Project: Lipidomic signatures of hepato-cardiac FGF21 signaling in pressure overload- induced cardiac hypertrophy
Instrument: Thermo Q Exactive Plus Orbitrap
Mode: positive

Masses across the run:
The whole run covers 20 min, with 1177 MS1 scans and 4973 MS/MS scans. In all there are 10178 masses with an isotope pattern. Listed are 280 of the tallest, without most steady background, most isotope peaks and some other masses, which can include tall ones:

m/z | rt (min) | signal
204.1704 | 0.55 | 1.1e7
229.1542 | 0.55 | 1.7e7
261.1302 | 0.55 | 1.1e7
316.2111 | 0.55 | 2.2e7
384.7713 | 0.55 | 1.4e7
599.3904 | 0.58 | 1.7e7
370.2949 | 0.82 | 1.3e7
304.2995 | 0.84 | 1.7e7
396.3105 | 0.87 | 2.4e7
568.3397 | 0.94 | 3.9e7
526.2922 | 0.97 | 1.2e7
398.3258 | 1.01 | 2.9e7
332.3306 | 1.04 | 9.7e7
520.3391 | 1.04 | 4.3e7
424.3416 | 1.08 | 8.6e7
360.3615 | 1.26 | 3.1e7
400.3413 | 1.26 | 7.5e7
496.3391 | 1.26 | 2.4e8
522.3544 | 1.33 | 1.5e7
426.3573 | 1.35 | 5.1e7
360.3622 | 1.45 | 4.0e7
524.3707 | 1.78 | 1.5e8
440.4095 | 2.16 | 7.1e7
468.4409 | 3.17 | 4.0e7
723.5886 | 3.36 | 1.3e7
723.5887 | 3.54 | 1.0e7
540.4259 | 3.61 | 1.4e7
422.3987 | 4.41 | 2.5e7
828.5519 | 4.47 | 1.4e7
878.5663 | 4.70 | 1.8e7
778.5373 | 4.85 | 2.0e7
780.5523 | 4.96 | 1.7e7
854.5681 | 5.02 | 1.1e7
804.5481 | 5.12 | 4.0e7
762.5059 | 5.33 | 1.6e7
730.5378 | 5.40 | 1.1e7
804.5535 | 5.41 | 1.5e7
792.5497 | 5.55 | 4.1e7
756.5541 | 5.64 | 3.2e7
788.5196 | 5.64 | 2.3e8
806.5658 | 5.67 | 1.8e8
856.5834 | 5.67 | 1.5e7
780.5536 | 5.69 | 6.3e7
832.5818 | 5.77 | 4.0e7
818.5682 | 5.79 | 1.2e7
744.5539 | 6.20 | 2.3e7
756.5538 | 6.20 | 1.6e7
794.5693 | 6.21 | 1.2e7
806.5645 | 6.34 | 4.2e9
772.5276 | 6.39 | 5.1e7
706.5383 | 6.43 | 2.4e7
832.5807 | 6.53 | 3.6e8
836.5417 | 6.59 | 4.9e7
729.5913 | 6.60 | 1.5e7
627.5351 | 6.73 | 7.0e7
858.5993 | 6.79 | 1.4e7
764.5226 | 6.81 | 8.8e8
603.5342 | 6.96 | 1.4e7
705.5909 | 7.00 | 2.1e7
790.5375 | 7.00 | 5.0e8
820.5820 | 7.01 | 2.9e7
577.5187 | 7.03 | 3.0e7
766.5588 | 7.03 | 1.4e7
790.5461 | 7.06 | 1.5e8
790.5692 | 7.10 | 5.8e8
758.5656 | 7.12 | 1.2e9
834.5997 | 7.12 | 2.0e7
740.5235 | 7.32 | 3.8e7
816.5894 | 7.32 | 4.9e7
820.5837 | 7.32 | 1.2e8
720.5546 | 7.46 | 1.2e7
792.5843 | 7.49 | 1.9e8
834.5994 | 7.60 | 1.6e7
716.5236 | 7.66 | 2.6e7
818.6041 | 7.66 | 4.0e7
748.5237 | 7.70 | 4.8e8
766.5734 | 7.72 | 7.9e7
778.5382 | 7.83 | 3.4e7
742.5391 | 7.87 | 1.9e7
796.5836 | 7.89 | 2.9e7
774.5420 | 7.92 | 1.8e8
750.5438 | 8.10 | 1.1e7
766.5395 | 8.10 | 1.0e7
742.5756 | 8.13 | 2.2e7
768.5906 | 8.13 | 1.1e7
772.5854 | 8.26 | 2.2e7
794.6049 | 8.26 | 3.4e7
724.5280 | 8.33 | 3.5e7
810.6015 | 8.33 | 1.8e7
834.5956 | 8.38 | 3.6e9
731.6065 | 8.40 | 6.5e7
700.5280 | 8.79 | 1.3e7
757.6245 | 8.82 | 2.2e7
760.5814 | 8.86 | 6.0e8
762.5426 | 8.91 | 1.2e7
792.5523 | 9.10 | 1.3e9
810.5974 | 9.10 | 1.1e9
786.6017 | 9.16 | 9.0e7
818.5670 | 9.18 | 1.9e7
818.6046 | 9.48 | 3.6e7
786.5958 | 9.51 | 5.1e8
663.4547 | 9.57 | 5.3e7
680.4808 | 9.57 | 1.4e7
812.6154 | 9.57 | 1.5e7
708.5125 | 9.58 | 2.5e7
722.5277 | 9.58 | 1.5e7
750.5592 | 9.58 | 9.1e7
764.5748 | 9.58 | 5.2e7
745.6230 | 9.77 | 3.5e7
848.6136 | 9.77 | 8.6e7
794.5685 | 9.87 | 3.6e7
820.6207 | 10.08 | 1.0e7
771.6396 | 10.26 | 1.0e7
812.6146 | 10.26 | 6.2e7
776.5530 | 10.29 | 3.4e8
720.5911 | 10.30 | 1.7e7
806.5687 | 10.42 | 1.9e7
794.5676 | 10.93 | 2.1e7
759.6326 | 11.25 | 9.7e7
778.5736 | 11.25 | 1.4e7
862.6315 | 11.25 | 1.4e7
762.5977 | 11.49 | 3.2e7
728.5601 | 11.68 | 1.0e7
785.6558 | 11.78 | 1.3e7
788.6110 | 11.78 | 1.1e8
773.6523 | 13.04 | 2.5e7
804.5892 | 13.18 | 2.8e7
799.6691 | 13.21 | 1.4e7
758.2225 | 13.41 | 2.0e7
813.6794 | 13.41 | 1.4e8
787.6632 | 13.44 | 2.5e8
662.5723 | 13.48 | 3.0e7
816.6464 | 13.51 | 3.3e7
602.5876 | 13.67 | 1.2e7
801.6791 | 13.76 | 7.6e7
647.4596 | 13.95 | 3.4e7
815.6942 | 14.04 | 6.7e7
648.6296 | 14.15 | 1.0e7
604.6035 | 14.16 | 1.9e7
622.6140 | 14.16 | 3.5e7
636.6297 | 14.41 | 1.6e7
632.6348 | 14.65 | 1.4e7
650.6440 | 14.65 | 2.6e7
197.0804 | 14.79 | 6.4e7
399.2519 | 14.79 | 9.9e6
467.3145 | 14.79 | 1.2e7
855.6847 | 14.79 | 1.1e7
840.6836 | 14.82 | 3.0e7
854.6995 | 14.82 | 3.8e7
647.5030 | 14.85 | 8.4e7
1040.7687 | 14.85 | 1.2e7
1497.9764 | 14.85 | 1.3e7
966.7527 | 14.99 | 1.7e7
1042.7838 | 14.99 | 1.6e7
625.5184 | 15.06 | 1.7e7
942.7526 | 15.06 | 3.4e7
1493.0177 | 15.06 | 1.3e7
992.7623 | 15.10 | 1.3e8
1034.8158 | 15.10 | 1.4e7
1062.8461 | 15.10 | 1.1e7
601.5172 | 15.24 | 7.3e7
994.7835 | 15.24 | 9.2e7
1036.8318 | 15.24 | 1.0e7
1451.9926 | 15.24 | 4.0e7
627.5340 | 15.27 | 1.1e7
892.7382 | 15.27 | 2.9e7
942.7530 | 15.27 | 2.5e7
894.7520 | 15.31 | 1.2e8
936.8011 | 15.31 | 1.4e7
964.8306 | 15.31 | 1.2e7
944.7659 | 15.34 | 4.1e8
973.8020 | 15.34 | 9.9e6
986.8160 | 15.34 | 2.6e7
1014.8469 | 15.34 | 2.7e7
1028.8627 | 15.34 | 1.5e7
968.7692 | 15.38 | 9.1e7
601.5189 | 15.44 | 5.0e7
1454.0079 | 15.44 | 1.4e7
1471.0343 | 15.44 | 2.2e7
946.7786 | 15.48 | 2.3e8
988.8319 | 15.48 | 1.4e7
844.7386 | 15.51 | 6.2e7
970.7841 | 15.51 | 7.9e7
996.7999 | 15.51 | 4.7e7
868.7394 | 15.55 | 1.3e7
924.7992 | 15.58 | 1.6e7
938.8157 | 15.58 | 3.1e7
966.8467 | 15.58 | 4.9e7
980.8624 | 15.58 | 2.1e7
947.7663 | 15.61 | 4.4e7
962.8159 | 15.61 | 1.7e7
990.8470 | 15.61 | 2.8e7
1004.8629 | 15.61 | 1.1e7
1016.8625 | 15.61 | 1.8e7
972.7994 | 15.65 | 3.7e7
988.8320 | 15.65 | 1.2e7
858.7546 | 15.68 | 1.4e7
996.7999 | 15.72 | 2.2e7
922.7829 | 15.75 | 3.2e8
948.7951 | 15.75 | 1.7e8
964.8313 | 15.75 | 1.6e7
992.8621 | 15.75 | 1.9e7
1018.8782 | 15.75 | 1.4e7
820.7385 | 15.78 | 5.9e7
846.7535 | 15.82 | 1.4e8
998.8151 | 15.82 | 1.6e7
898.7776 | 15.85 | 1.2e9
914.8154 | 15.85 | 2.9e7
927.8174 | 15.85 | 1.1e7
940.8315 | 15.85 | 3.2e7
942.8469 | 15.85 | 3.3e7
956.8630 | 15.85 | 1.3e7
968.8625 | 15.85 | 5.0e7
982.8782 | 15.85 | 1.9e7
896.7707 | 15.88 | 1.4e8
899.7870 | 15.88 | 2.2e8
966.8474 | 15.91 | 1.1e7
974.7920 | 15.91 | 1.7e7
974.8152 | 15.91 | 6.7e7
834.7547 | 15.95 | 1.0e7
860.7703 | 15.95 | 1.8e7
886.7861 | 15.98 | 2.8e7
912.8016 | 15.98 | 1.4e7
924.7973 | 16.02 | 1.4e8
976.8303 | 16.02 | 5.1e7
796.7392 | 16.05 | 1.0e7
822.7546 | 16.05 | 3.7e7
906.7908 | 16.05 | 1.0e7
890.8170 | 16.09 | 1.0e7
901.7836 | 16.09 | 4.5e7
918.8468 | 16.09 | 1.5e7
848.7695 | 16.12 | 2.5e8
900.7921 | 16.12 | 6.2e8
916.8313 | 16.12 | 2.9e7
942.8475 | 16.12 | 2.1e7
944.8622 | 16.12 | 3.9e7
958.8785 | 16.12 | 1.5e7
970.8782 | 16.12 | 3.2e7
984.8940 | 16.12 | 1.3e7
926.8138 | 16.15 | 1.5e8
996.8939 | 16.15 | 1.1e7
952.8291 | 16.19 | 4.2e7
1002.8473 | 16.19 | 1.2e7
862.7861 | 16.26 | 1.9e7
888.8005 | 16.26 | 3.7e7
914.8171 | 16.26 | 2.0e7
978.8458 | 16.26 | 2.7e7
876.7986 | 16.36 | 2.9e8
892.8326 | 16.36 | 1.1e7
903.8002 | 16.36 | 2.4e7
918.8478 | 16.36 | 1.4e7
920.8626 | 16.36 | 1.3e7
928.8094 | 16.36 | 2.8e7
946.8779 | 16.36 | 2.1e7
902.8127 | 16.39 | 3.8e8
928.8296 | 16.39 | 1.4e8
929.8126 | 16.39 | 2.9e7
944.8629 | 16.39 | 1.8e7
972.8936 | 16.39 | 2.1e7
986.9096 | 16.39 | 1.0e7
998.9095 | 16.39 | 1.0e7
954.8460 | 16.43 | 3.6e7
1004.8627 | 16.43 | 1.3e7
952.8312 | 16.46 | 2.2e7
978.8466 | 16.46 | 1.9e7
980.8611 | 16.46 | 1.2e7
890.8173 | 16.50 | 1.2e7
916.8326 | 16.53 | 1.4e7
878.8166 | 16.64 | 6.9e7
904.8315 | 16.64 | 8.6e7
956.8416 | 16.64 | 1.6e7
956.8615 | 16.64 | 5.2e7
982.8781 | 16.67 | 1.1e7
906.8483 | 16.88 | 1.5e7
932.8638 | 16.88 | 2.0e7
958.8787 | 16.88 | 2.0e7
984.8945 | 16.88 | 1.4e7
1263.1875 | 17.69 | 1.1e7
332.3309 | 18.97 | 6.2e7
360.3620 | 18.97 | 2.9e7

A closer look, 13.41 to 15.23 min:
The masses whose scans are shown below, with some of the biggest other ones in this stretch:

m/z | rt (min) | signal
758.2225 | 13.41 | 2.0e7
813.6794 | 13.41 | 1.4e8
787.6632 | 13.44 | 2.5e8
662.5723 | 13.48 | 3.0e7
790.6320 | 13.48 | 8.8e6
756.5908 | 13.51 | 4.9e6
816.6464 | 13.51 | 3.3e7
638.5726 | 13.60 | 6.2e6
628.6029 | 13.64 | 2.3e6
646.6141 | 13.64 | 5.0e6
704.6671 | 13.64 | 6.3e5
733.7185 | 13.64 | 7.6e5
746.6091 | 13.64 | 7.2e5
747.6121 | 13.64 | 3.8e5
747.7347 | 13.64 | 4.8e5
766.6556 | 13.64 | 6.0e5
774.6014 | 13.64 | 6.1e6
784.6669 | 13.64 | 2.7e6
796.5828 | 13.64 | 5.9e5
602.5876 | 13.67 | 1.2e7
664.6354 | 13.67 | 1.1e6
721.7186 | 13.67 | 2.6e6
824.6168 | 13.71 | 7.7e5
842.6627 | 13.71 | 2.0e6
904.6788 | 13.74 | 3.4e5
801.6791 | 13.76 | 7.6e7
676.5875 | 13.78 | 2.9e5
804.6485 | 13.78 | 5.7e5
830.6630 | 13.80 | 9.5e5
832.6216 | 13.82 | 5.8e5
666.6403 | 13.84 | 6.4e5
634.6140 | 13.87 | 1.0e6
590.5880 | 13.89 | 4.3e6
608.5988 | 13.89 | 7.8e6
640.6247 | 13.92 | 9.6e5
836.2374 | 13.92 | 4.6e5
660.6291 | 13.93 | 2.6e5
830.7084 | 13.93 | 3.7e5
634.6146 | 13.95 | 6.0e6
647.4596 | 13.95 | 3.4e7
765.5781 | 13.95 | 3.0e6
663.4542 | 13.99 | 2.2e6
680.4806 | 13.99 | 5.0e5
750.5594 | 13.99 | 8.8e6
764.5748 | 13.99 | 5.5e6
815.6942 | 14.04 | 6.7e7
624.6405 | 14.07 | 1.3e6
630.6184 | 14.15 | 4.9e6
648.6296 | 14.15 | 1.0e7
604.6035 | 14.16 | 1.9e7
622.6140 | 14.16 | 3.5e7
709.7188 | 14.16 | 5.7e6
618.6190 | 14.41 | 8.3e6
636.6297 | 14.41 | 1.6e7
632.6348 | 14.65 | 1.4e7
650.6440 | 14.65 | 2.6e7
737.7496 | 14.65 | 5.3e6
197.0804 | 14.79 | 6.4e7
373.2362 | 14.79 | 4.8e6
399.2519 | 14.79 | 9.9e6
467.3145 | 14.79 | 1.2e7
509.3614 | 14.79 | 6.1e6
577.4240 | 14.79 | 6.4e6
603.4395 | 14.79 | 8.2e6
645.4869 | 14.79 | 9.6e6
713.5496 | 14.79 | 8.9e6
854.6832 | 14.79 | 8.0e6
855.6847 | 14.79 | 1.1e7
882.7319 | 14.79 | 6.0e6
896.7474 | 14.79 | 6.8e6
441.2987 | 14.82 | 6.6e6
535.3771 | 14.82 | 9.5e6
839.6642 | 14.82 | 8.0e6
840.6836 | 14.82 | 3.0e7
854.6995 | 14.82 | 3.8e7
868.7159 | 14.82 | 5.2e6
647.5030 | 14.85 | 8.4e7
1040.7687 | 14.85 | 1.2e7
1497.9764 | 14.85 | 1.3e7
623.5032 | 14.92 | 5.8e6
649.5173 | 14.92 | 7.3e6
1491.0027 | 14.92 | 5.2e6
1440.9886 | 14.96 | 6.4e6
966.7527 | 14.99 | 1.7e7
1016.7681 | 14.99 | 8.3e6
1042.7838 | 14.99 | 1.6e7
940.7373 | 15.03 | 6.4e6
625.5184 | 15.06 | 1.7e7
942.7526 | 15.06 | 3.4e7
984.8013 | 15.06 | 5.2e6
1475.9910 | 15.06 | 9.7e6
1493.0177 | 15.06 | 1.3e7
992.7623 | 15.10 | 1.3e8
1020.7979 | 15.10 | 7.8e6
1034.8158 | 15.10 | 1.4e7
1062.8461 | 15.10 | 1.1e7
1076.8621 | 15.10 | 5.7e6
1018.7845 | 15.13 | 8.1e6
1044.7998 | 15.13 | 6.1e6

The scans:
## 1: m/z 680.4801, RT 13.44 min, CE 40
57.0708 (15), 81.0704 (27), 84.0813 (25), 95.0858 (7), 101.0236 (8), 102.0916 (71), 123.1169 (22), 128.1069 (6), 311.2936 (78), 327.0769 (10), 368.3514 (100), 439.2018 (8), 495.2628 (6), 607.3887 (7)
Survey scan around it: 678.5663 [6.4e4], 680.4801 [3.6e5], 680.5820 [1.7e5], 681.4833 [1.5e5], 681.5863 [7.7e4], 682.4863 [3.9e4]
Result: Composition C42H67NO4P+; not identified further. Another ion of the same compound would help confirm this.

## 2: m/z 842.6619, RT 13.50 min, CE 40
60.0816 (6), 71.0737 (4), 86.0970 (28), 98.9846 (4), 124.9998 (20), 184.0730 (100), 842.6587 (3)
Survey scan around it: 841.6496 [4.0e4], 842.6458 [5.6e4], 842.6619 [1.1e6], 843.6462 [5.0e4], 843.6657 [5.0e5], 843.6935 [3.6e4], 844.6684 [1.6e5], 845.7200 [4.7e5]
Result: Level 3: PC 40:2 | C48H92NO8P | [M+H]+.
Peaks:
60.0816 C3H10N+
86.0970 C5H12N+
124.9998 C2H6O4P+
184.0730 C5H15NO4P+
842.6587 C48H93NO8P+ (precursor)

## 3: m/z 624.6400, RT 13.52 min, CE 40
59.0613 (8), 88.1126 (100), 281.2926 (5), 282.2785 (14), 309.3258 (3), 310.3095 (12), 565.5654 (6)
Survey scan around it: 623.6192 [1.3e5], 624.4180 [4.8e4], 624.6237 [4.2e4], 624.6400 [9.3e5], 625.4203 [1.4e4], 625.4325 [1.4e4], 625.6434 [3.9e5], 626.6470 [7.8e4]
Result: Fragments with one fitting formula: 88.1126 C5H14N+, 59.0613 C2H7N2+. Tentative formulas, best first: C44H82N+ 0.20.

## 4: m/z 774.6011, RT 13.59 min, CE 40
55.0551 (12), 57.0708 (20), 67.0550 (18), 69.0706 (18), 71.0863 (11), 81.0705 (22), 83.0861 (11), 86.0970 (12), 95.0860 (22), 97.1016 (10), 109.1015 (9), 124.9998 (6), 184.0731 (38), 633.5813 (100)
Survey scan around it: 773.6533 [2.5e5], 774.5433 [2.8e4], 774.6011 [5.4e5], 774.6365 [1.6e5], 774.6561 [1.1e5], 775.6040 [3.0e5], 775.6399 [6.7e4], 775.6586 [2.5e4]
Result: Composition C43H85NO8P+; not identified further. Confidence 1.00. Class: Glycerophospholipids.
Peaks:
55.0551 C4H7+
57.0708 C4H9+
67.0550 C5H7+
69.0706 C5H9+
71.0863 C5H11+
81.0705 C6H9+
83.0861 C6H11+
86.0970 C5H12N+
95.0860 C7H11+
97.1016 C7H13+
109.1015 C8H13+
124.9998 C2H6O4P+
184.0731 C5H15NO4P+
633.5813 C41H77O4+

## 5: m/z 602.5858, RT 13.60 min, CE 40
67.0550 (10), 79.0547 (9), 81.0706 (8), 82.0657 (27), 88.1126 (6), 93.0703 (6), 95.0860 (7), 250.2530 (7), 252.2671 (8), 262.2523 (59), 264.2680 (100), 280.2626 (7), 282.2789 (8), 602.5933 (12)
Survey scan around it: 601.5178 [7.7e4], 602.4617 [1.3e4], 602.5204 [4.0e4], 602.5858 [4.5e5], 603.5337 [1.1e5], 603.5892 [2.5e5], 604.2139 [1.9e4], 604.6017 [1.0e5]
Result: Composition C40H76NO2+; not identified further. Confidence 1.00. Class: Fatty Acyls.
Peaks:
67.0550 C5H7+
79.0547 C6H7+
81.0706 C6H9+
82.0657 C5H8N+
88.1126 C5H14N+
93.0703 C7H9+
95.0860 C7H11+
250.2530 C17H32N+
262.2523 C18H32N+
264.2680 C18H34N+
282.2789 C18H36NO+
602.5933 C40H76NO2+ (precursor)

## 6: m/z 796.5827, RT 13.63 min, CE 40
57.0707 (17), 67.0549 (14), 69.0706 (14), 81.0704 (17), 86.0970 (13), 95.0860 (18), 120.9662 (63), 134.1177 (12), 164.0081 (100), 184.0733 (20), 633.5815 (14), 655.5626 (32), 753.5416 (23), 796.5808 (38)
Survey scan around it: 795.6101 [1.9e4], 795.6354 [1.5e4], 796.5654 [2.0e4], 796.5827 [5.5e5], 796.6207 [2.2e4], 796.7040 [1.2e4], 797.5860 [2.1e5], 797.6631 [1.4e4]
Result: Best ion formula, uncertain: C43H84NNaO8P+. Confidence 0.68. Class: Glycerophospholipids.
Peaks:
57.0707 C4H9+
67.0549 C5H7+
69.0706 C5H9+
81.0704 C6H9+
86.0970 C5H12N+
95.0860 C7H11+
134.1177 C6H16NO2+
164.0081 C2H8NNaO4P+
655.5626 C41H76NaO4+
753.5416 C41H79NaO8P+ loss of C2H5N
796.5808 C43H84NNaO8P+ (precursor)

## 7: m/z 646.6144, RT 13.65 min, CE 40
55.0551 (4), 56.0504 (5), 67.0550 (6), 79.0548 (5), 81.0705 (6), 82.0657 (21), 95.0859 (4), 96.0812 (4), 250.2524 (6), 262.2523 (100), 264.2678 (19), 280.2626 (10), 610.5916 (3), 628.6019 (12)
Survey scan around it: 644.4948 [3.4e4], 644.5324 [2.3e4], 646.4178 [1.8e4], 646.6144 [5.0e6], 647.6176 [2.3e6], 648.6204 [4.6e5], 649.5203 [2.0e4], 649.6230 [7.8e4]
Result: Likely formula C42H79NO3 ([M+H]+, ion C42H80NO3+). Confidence 0.98. Class: Sphingolipids.
Peaks:
56.0504 C3H6N+
67.0550 C5H7+
79.0548 C6H7+
81.0705 C6H9+
82.0657 C5H8N+
95.0859 C7H11+
96.0812 C6H10N+
250.2524 C17H32N+
262.2523 C18H32N+
628.6019 C42H78NO2+ loss of H2O

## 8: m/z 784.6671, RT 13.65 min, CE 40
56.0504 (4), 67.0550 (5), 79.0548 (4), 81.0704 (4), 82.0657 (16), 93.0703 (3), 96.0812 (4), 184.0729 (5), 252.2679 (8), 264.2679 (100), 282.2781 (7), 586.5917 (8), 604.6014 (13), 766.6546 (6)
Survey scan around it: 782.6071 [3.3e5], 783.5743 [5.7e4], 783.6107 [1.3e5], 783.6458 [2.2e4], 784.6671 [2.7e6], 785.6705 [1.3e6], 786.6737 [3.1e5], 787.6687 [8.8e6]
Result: HexCer 18:1;O2/22:0, C46H89NO8, [M+H]+; hexosylceramide by its class-specific fragments.
Peaks:
56.0504 C3H6N+
67.0550 C5H7+
82.0657 C5H8N+
96.0812 C6H10N+
252.2679 C17H34N+
264.2679 C18H34N+
586.5917 C40H76NO+
604.6014 C40H78NO2+
766.6546 C46H88NO7+ loss of H2O

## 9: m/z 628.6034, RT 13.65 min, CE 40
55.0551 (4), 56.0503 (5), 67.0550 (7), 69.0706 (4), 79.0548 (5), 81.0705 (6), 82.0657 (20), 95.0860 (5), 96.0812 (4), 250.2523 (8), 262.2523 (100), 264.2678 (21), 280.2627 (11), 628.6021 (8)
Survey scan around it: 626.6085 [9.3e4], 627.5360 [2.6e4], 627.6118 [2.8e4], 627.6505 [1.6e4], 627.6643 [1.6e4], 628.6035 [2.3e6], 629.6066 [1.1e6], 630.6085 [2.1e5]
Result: Comes out with scan 7, and together they fit one molecule, C42H79NO3, as [M+H]+ there and [M+H-H2O]+ here. So this ion is probably C42H78NO2+.
Peaks:
55.0551 C4H7+
56.0503 C3H6N+
67.0550 C5H7+
79.0548 C6H7+
81.0705 C6H9+
82.0657 C5H8N+
95.0860 C7H11+
96.0812 C6H10N+
250.2523 C17H32N+
262.2523 C18H32N+
628.6021 C42H78NO2+ (precursor)

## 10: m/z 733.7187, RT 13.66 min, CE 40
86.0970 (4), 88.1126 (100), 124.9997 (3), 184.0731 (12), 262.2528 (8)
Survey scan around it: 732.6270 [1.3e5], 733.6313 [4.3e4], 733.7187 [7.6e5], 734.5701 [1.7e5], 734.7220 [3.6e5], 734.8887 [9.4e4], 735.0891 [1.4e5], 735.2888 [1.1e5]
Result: Tentative formulas, best first: C47H93N2O3+ 0.68. If right, neutral C47H92N2O3, [M+H]+. Under C47H93N2O3+: peaks explained: 262.2528 C18H32N+, 88.1126 C5H14N+, 86.0970 C5H12N+.

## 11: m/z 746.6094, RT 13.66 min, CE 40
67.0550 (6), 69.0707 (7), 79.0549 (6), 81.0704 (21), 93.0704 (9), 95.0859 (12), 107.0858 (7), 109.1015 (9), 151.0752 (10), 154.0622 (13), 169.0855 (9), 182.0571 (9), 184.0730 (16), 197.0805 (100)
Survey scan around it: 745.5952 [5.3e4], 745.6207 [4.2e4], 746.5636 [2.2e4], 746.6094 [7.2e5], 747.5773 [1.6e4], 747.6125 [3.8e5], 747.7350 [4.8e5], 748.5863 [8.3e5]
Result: [M+NH4]+ of C49H76O4; best candidate, uncertain: ubiquinol-8, COc1c(O)c(C)c(CC=C(C)CCC=C(C)CCC=C(C)CCC=C(C)CCC=C(C)CCC=C(C)CCC=C(C)CCC=C(C)C)c(O)c1OC. A better scan would help confirm this. Confidence 0.69.
Peaks:
67.0550 C5H7+
69.0707 C5H9+
79.0549 C6H7+
81.0704 C6H9+
93.0704 C7H9+
95.0859 C7H11+
107.0858 C8H11+
109.1015 C8H13+
151.0752 C9H11O2+
154.0622 C8H10O3+•
169.0855 C9H13O3+
197.0805 C10H13O4+
Candidates for C49H76O4 [M+NH4]+, with the chance of each:
ubiquinol-8, COc1c(O)c(C)c(CC=C(C)CCC=C(C)CCC=C(C)CCC=C(C)CCC=C(C)CCC=C(C)CCC=C(C)CCC=C(C)C)c(O)c1OC: 0.69
none of these: 0.31

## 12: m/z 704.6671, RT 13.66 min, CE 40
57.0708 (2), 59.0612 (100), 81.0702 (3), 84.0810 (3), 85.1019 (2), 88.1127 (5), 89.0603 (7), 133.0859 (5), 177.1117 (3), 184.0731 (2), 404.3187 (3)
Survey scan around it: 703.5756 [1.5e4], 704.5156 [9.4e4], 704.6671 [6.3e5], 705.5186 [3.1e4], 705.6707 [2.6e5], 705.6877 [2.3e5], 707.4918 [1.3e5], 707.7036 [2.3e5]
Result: Fragments with one fitting formula: 89.0603 C4H9O2+, 59.0612 C2H7N2+.

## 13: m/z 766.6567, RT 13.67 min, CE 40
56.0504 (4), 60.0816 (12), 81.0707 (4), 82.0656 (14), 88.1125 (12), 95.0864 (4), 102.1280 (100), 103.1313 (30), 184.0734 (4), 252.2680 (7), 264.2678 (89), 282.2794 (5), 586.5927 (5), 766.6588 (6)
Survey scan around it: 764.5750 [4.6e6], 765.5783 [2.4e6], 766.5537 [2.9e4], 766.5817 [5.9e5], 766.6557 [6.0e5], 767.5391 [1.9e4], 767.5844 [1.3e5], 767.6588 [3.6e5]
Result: Likely the lipid HexCer 40:1;O2 (C46H89NO8, [M+H-H2O]+). Confidence 0.77. The spectrum may be mixed.
Peaks:
60.0816 C3H10N+
81.0707 C6H9+
82.0656 C5H8N+
88.1125 C5H14N+
102.1280 C6H16N+
252.2680 C17H34N+
282.2794 C18H36NO+
586.5927 C40H76NO+
766.6588 C46H88NO7+ (precursor)

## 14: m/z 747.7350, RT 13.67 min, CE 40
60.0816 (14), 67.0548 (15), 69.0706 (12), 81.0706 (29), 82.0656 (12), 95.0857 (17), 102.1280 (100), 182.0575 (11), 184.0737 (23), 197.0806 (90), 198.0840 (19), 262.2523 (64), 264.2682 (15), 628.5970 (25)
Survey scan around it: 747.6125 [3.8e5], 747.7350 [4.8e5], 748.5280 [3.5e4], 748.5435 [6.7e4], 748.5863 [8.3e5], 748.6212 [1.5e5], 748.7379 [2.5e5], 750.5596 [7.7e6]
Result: Fragments with one fitting formula: 102.1280 C6H16N+, 95.0857 C7H11+, 82.0656 C5H8N+, 81.0706 C6H9+, 69.0706 C5H9+, 67.0548 C5H7+, 60.0816 C3H10N+.

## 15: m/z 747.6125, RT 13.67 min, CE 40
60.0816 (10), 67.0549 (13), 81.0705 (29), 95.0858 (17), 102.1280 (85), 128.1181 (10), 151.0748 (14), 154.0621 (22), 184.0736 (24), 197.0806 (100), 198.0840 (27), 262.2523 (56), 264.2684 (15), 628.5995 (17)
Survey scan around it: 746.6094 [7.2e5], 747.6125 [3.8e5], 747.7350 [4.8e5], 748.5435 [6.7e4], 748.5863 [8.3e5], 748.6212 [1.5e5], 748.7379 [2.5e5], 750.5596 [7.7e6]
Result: Best ion formula, uncertain: C49H80NO4+. The selected precursor is its M+1 isotope peak. Confidence 0.81. The spectrum may be mixed.

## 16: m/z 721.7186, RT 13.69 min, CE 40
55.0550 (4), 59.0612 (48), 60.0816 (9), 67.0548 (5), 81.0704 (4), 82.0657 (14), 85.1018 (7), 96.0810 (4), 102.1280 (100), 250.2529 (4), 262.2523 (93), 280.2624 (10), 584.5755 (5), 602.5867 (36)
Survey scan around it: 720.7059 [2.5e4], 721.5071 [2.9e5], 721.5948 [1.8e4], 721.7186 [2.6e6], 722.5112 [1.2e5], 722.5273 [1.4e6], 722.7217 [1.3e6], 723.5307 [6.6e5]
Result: Fragments with one fitting formula: 102.1280 C6H16N+, 85.1018 C6H13+, 82.0657 C5H8N+, 67.0548 C5H7+, 60.0816 C3H10N+, 59.0612 C2H7N2+. Tentative formulas, best first: C46H93N2O3+ 0.23.

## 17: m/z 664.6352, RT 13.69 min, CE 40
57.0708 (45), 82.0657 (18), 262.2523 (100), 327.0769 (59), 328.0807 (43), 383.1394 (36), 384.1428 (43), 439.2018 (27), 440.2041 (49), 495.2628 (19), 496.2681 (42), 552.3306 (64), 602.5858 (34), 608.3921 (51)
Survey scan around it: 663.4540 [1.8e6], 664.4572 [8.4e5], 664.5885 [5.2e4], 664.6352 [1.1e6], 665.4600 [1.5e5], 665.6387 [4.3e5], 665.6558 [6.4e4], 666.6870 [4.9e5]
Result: Fragments with one fitting formula: 82.0657 C5H8N+, 57.0708 C4H9+.

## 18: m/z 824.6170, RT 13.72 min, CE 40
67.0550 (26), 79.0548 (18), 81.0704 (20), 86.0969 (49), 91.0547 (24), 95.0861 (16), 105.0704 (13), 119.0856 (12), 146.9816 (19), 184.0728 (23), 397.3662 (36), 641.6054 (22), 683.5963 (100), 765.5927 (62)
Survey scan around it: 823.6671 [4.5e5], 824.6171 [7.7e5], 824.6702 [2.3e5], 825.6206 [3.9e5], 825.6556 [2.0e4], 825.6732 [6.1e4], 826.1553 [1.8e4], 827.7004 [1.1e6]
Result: Composition C47H87NO8P+; not identified further. Confidence 0.98. Class: Glycerophospholipids.
Peaks:
67.0550 C5H7+
79.0548 C6H7+
81.0704 C6H9+
86.0969 C5H12N+
91.0547 C7H7+
95.0861 C7H11+
105.0704 C8H9+
119.0856 C9H11+
184.0728 C5H15NO4P+
683.5963 C45H79O4+

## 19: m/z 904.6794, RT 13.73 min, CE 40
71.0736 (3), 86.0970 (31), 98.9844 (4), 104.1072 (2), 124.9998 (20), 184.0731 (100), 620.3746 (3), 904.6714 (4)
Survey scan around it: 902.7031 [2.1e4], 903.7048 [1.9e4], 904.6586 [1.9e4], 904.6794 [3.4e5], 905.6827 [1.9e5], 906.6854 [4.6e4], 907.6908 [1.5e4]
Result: Composition C53H95NO8P+; not identified further. Confidence 0.97. Class: Glycerophospholipids.
Peaks:
86.0970 C5H12N+
98.9844 H4O4P+
124.9998 C2H6O4P+
184.0731 C5H15NO4P+
904.6714 C53H95NO8P+ (precursor)

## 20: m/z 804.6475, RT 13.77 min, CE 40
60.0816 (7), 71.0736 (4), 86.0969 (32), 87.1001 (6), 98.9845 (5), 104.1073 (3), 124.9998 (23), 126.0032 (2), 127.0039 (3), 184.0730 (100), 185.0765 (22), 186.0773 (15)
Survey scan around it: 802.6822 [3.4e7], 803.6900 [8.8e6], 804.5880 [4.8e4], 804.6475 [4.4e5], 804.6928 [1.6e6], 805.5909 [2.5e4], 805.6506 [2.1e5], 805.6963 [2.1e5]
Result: Likely formula C45H90NO8P ([M+H]+, ion C45H91NO8P+). Confidence 0.95. Class: Glycerophospholipids.
Peaks:
60.0816 C3H10N+
86.0969 C5H12N+
98.9845 H4O4P+
124.9998 C2H6O4P+
184.0730 C5H15NO4P+

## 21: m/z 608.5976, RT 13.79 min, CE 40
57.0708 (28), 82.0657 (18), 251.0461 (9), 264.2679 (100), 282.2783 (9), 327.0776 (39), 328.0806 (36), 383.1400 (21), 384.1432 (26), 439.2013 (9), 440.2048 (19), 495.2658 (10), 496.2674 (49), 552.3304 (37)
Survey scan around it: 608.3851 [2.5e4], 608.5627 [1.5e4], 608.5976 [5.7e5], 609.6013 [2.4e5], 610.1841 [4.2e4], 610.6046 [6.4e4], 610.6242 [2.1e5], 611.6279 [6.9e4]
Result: Cer 18:1;O2/21:0, C39H77NO3, [M+H]+; ceramide by its class-specific fragments.
Peaks:
57.0708 C4H9+
82.0657 C5H8N+
264.2679 C18H34N+

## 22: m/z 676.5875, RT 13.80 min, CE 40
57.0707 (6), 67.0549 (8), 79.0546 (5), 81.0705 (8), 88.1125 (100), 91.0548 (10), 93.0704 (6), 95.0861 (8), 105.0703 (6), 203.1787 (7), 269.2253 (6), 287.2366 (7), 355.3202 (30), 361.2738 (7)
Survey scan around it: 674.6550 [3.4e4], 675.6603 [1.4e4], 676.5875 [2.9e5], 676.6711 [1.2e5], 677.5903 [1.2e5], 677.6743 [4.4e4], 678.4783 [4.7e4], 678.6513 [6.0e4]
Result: Composition C42H78NO5+; not identified further. Confidence 0.98. Class: Glycerolipids.
Peaks:
57.0707 C4H9+
67.0549 C5H7+
79.0546 C6H7+
81.0705 C6H9+
91.0548 C7H7+
93.0704 C7H9+
95.0861 C7H11+
105.0703 C8H9+
287.2366 C20H31O+
355.3202 C22H43O3+
361.2738 C23H37O3+

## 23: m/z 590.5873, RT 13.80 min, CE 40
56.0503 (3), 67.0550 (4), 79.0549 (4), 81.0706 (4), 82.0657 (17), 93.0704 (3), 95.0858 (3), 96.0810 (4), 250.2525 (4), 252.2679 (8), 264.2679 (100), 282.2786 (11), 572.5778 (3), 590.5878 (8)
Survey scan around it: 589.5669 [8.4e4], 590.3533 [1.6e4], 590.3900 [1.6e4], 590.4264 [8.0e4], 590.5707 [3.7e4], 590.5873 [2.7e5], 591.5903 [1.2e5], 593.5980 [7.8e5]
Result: Appears at about the same time as scan 21, and together they fit one molecule, C39H77NO3, as [M+H]+ there and [M+H-H2O]+ here. Level 3: Cer 18:1;O2/21:0 | C39H77NO3 | [M+H-H2O]+.
Peaks:
82.0657 C5H8N+
96.0810 C6H10N+
250.2525 C17H32N+
252.2679 C17H34N+
264.2679 C18H34N+
282.2786 C18H36NO+
590.5878 C39H76NO2+ (precursor)

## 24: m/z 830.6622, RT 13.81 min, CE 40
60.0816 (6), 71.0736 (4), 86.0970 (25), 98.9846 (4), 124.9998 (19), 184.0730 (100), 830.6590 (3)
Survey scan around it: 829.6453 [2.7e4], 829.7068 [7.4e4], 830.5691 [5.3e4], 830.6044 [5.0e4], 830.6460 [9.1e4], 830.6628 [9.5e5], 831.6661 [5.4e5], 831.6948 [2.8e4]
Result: Lipid: PC 39:1 (C47H92NO8P, [M+H]+).
Peaks:
60.0816 C3H10N+
86.0970 C5H12N+
124.9998 C2H6O4P+
184.0730 C5H15NO4P+
830.6590 C47H93NO8P+ (precursor)

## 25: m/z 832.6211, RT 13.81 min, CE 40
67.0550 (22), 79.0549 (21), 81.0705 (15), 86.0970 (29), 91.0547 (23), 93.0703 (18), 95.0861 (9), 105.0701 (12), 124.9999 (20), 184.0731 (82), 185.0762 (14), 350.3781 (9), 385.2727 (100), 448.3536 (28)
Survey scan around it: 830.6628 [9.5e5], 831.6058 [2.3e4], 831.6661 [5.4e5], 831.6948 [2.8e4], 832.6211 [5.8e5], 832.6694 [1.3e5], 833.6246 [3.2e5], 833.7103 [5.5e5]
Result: Composition C49H87NO7P+; not identified further. Confidence 0.97. Class: Glycerophospholipids.
Peaks:
67.0550 C5H7+
79.0549 C6H7+
81.0705 C6H9+
86.0970 C5H12N+
91.0547 C7H7+
93.0703 C7H9+
95.0861 C7H11+
105.0701 C8H9+
124.9999 C2H6O4P+
184.0731 C5H15NO4P+
350.3781 C24H48N+
448.3536 C28H48O4+•

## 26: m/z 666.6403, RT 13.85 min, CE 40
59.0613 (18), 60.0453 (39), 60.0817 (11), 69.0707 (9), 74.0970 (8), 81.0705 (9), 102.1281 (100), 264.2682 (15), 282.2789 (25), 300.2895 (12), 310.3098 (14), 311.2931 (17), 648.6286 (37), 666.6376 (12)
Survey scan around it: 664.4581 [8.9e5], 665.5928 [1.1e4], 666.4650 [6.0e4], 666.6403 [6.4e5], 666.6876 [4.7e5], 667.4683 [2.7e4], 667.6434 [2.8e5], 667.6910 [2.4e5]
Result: Likely formula C42H83NO4 ([M+H]+, ion C42H84NO4+). Confidence 0.99. Class: Sphingolipids.
Peaks:
60.0453 C2H6NO+
60.0817 C3H10N+
69.0707 C5H9+
74.0970 C4H12N+
81.0705 C6H9+
102.1281 C6H16N+
264.2682 C18H34N+
282.2789 C18H36NO+
300.2895 C18H38NO2+
310.3098 C20H40NO+
648.6286 C42H82NO3+ loss of H2O
666.6376 C42H84NO4+ (precursor)

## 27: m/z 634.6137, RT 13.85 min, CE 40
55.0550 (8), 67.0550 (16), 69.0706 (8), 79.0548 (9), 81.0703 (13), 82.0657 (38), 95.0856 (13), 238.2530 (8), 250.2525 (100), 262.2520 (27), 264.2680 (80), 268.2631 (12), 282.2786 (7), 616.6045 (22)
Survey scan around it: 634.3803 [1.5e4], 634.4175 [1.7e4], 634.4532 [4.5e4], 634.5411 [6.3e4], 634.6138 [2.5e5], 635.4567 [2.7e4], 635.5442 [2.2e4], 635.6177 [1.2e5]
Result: Fragments are those of a ceramide. Mass fits Cer 41:2;O2, C41H79NO3, as [M+H]+.
Peaks:
55.0550 C4H7+
67.0550 C5H7+
69.0706 C5H9+
79.0548 C6H7+
81.0703 C6H9+
82.0657 C5H8N+
95.0856 C7H11+
238.2530 C16H32N+
250.2525 C17H32N+
264.2680 C18H34N+
268.2631 C17H34NO+
282.2786 C18H36NO+
616.6045 C41H78NO2+ loss of H2O

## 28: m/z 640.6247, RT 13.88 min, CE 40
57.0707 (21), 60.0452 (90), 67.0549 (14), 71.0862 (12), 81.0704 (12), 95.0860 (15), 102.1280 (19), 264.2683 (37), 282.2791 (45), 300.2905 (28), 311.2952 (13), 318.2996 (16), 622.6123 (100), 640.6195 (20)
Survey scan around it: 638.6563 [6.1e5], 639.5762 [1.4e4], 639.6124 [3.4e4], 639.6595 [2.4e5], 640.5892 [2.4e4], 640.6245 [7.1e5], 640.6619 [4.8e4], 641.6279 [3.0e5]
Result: Likely formula C40H81NO4 ([M+H]+, ion C40H82NO4+). Confidence 0.99. Class: Sphingolipids.
Peaks:
57.0707 C4H9+
60.0452 C2H6NO+
67.0549 C5H7+
71.0862 C5H11+
81.0704 C6H9+
95.0860 C7H11+
102.1280 C6H16N+
264.2683 C18H34N+
282.2791 C18H36NO+
300.2905 C18H38NO2+
311.2952 C20H39O2+
318.2996 C18H40NO3+
622.6123 C40H80NO3+ loss of H2O
640.6195 C40H82NO4+ (precursor)

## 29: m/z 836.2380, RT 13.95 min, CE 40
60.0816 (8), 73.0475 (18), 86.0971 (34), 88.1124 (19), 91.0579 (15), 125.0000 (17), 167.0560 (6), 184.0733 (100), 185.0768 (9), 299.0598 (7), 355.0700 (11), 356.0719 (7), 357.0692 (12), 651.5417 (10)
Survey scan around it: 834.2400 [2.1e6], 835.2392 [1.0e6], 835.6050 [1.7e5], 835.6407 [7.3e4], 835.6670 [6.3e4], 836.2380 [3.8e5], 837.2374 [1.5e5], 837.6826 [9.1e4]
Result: Fragments with one fitting formula: 88.1124 C5H14N+, 86.0971 C5H12N+, 60.0816 C3H10N+.

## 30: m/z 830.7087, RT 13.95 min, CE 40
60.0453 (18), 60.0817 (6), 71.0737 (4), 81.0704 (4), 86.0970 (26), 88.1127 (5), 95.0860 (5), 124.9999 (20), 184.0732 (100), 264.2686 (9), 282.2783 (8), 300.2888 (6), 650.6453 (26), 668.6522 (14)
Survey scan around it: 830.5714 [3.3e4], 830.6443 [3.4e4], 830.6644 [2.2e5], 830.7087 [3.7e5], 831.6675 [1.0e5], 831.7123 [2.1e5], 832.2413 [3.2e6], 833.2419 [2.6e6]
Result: Neutral losses: C6H12O6 to 650.6453. Fragments with one fitting formula: 88.1127 C5H14N+, 86.0970 C5H12N+, 60.0817 C3H10N+, 60.0453 C2H6NO+.

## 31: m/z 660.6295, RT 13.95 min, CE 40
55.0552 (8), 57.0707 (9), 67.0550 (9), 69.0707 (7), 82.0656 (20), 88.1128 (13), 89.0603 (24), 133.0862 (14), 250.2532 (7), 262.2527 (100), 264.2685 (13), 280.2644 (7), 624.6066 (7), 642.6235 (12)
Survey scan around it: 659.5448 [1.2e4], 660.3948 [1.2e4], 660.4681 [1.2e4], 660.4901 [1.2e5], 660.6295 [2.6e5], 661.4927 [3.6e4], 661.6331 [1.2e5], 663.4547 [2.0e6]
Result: Best ion formula, uncertain: C43H82NO3+. Confidence 0.61.
Peaks:
55.0552 C4H7+
57.0707 C4H9+
67.0550 C5H7+
69.0707 C5H9+
82.0656 C5H8N+
88.1128 C5H14N+
250.2532 C17H32N+
262.2527 C18H32N+
264.2685 C18H34N+
280.2644 C18H34NO+
624.6066 C43H78NO+ loss of 2 H2O
642.6235 C43H80NO2+ loss of H2O

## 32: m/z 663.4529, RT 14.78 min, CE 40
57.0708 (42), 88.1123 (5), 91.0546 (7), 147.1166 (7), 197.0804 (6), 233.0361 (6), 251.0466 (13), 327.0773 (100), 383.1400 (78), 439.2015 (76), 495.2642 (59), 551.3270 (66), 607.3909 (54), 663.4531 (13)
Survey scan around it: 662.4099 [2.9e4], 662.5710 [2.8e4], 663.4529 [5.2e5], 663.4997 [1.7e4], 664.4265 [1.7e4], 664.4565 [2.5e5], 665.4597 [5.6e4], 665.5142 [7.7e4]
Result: Neutral losses: C4H8 to 607.3909. Fragments with one fitting formula: 147.1166 C11H15+, 91.0546 C7H7+, 57.0708 C4H9+.

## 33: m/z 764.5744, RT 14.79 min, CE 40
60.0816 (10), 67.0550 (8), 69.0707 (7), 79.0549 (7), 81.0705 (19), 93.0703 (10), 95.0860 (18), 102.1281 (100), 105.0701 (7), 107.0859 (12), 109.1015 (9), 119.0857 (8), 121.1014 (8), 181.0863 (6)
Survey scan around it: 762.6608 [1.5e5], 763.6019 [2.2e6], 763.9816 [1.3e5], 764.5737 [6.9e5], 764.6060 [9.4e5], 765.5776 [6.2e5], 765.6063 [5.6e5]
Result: Fragments with one fitting formula: 121.1014 C9H13+, 119.0857 C9H11+, 109.1015 C8H13+, 107.0859 C8H11+, 105.0701 C8H9+, 102.1281 C6H16N+, 95.0860 C7H11+, 93.0703 C7H9+, 81.0705 C6H9+, 79.0549 C6H7+, 69.0707 C5H9+, 67.0550 C5H7+, 60.0816 C3H10N+. The spectrum may be mixed.

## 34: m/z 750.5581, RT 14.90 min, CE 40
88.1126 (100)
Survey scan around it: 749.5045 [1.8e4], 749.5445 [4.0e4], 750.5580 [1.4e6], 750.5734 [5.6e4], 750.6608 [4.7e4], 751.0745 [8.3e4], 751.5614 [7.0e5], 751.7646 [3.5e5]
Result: Fragments with one fitting formula: 88.1126 C5H14N+. Tentative formulas, best first: C47H77NO4P+ 0.16.

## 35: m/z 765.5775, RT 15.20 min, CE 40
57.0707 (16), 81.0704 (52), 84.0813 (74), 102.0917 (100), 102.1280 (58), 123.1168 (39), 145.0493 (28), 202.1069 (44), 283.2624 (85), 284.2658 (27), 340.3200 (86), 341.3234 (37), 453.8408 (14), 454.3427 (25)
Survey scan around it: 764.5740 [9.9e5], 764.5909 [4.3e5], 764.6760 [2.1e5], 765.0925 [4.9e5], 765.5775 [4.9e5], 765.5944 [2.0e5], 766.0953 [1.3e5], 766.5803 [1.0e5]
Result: Fragments with one fitting formula: 123.1168 C9H15+, 102.1280 C6H16N+, 84.0813 C5H10N+, 81.0704 C6H9+, 57.0707 C4H9+. The spectrum may be mixed.

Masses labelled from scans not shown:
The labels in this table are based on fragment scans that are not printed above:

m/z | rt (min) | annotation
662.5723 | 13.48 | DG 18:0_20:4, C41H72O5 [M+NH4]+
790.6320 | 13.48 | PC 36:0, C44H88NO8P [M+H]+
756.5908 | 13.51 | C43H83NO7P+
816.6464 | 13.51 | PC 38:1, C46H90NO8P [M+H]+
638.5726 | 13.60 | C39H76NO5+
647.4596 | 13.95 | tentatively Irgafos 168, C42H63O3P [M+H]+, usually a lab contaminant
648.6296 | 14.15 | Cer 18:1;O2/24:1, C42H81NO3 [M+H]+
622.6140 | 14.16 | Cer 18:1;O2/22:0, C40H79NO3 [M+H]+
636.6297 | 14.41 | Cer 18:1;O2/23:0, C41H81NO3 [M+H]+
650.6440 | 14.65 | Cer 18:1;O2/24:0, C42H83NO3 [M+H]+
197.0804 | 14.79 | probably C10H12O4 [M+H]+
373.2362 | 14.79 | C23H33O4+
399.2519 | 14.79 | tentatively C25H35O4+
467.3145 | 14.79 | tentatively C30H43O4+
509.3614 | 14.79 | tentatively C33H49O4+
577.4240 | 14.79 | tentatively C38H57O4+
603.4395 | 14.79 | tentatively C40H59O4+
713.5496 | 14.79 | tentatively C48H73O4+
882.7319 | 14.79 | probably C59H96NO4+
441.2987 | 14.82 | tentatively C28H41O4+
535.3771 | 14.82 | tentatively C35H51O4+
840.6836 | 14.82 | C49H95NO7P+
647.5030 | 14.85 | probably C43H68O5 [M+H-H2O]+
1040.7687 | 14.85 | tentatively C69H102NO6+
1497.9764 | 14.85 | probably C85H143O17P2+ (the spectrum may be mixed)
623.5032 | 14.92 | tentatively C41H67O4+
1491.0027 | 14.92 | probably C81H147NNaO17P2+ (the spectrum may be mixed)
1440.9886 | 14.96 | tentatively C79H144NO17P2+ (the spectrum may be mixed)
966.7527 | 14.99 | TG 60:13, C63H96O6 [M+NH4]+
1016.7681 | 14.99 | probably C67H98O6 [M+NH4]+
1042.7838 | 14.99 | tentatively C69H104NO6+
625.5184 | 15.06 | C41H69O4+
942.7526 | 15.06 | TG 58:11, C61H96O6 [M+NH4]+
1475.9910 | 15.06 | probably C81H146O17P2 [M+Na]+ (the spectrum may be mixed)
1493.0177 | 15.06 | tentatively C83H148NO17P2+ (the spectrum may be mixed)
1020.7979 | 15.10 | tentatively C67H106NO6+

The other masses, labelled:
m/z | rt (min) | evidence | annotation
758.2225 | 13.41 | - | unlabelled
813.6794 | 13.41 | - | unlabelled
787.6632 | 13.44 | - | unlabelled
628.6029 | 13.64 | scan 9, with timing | probably [M+H-H2O]+ of the molecule that gives 646.6141 (C42H79NO3)
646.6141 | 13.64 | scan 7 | probably C42H79NO3 [M+H]+
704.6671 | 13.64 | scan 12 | unlabelled
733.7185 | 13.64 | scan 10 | unlabelled
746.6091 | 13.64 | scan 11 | tentatively ubiquinol-8, C49H76O4 [M+NH4]+
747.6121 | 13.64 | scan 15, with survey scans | probably an isotope peak of 746.6091
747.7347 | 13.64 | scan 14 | unlabelled
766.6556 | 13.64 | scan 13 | likely HexCer 40:1;O2, C46H89NO8 [M+H-H2O]+ (the spectrum may be mixed)
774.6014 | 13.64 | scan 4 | C43H85NO8P+
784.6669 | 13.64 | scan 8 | HexCer 18:1;O2/22:0, C46H89NO8 [M+H]+
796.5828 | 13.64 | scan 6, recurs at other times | tentatively C43H84NNaO8P+ (perhaps background, or a peak's tail)
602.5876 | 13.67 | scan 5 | C40H76NO2+
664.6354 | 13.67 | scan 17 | unlabelled
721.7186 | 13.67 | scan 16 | unlabelled
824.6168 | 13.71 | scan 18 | C47H87NO8P+
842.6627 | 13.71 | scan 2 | PC 40:2, C48H92NO8P [M+H]+
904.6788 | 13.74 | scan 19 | C53H95NO8P+
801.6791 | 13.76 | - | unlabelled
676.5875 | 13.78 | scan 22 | C42H78NO5+
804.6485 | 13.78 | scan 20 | probably C45H90NO8P [M+H]+
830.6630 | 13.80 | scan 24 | PC 39:1, C47H92NO8P [M+H]+
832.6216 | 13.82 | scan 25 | C49H87NO7P+
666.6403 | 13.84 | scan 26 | probably C42H83NO4 [M+H]+
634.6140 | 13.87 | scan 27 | Cer 41:2;O2, C41H79NO3 [M+H]+
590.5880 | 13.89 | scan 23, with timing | probably [M+H-H2O]+ of the molecule that gives 608.5988 (Cer 18:1;O2/21:0)
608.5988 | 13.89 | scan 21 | Cer 18:1;O2/21:0, C39H77NO3 [M+H]+
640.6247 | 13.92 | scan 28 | probably C40H81NO4 [M+H]+
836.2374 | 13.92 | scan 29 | unlabelled
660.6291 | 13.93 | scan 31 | tentatively C43H82NO3+
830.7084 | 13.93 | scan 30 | unlabelled
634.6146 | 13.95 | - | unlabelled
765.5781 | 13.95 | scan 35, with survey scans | probably an isotope peak of 764.5748
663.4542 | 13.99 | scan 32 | unlabelled
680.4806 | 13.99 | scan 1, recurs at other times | probably C42H67NO4P+ (perhaps background, or a peak's tail)
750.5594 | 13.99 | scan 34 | unlabelled
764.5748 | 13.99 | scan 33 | unlabelled
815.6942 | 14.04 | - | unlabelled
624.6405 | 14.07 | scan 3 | unlabelled
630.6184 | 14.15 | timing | probably [M+H-H2O]+ of the molecule that gives 648.6296 (Cer 18:1;O2/24:1)
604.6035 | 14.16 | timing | probably [M+H-H2O]+ of the molecule that gives 622.6140 (Cer 18:1;O2/22:0)
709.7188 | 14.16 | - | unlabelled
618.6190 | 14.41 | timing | probably [M+H-H2O]+ of the molecule that gives 636.6297 (Cer 18:1;O2/23:0)
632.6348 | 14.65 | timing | probably [M+H-H2O]+ of the molecule that gives 650.6440 (Cer 18:1;O2/24:0)
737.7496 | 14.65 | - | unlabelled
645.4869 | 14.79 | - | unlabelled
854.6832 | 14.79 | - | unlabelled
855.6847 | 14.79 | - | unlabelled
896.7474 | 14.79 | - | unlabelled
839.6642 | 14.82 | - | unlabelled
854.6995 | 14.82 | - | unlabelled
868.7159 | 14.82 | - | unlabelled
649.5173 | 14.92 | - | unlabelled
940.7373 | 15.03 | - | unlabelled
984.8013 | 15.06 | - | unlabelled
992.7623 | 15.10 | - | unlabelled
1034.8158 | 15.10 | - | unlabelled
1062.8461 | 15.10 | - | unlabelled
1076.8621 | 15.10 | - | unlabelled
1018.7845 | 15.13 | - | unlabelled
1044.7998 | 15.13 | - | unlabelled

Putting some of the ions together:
- At 13.64 min, 2 masses probably come from one molecule, C42H79NO3: 646.6141 [M+H]+ and 628.6029 [M+H-H2O]+.
- At 13.89 min, 2 masses probably come from one molecule, Cer 18:1;O2/21:0 (C39H77NO3): 608.5988 [M+H]+ and 590.5880 [M+H-H2O]+.
- At 14.15 min, 2 masses probably come from one molecule, Cer 18:1;O2/24:1 (C42H81NO3): 648.6296 [M+H]+ and 630.6184 [M+H-H2O]+.
- At 14.16 min, 2 masses probably come from one molecule, Cer 18:1;O2/22:0 (C40H79NO3): 622.6140 [M+H]+ and 604.6035 [M+H-H2O]+.
- At 14.41 min, 2 masses probably come from one molecule, Cer 18:1;O2/23:0 (C41H81NO3): 636.6297 [M+H]+ and 618.6190 [M+H-H2O]+.
- At 14.65 min, 2 masses probably come from one molecule, Cer 18:1;O2/24:0 (C42H83NO3): 650.6440 [M+H]+ and 632.6348 [M+H-H2O]+.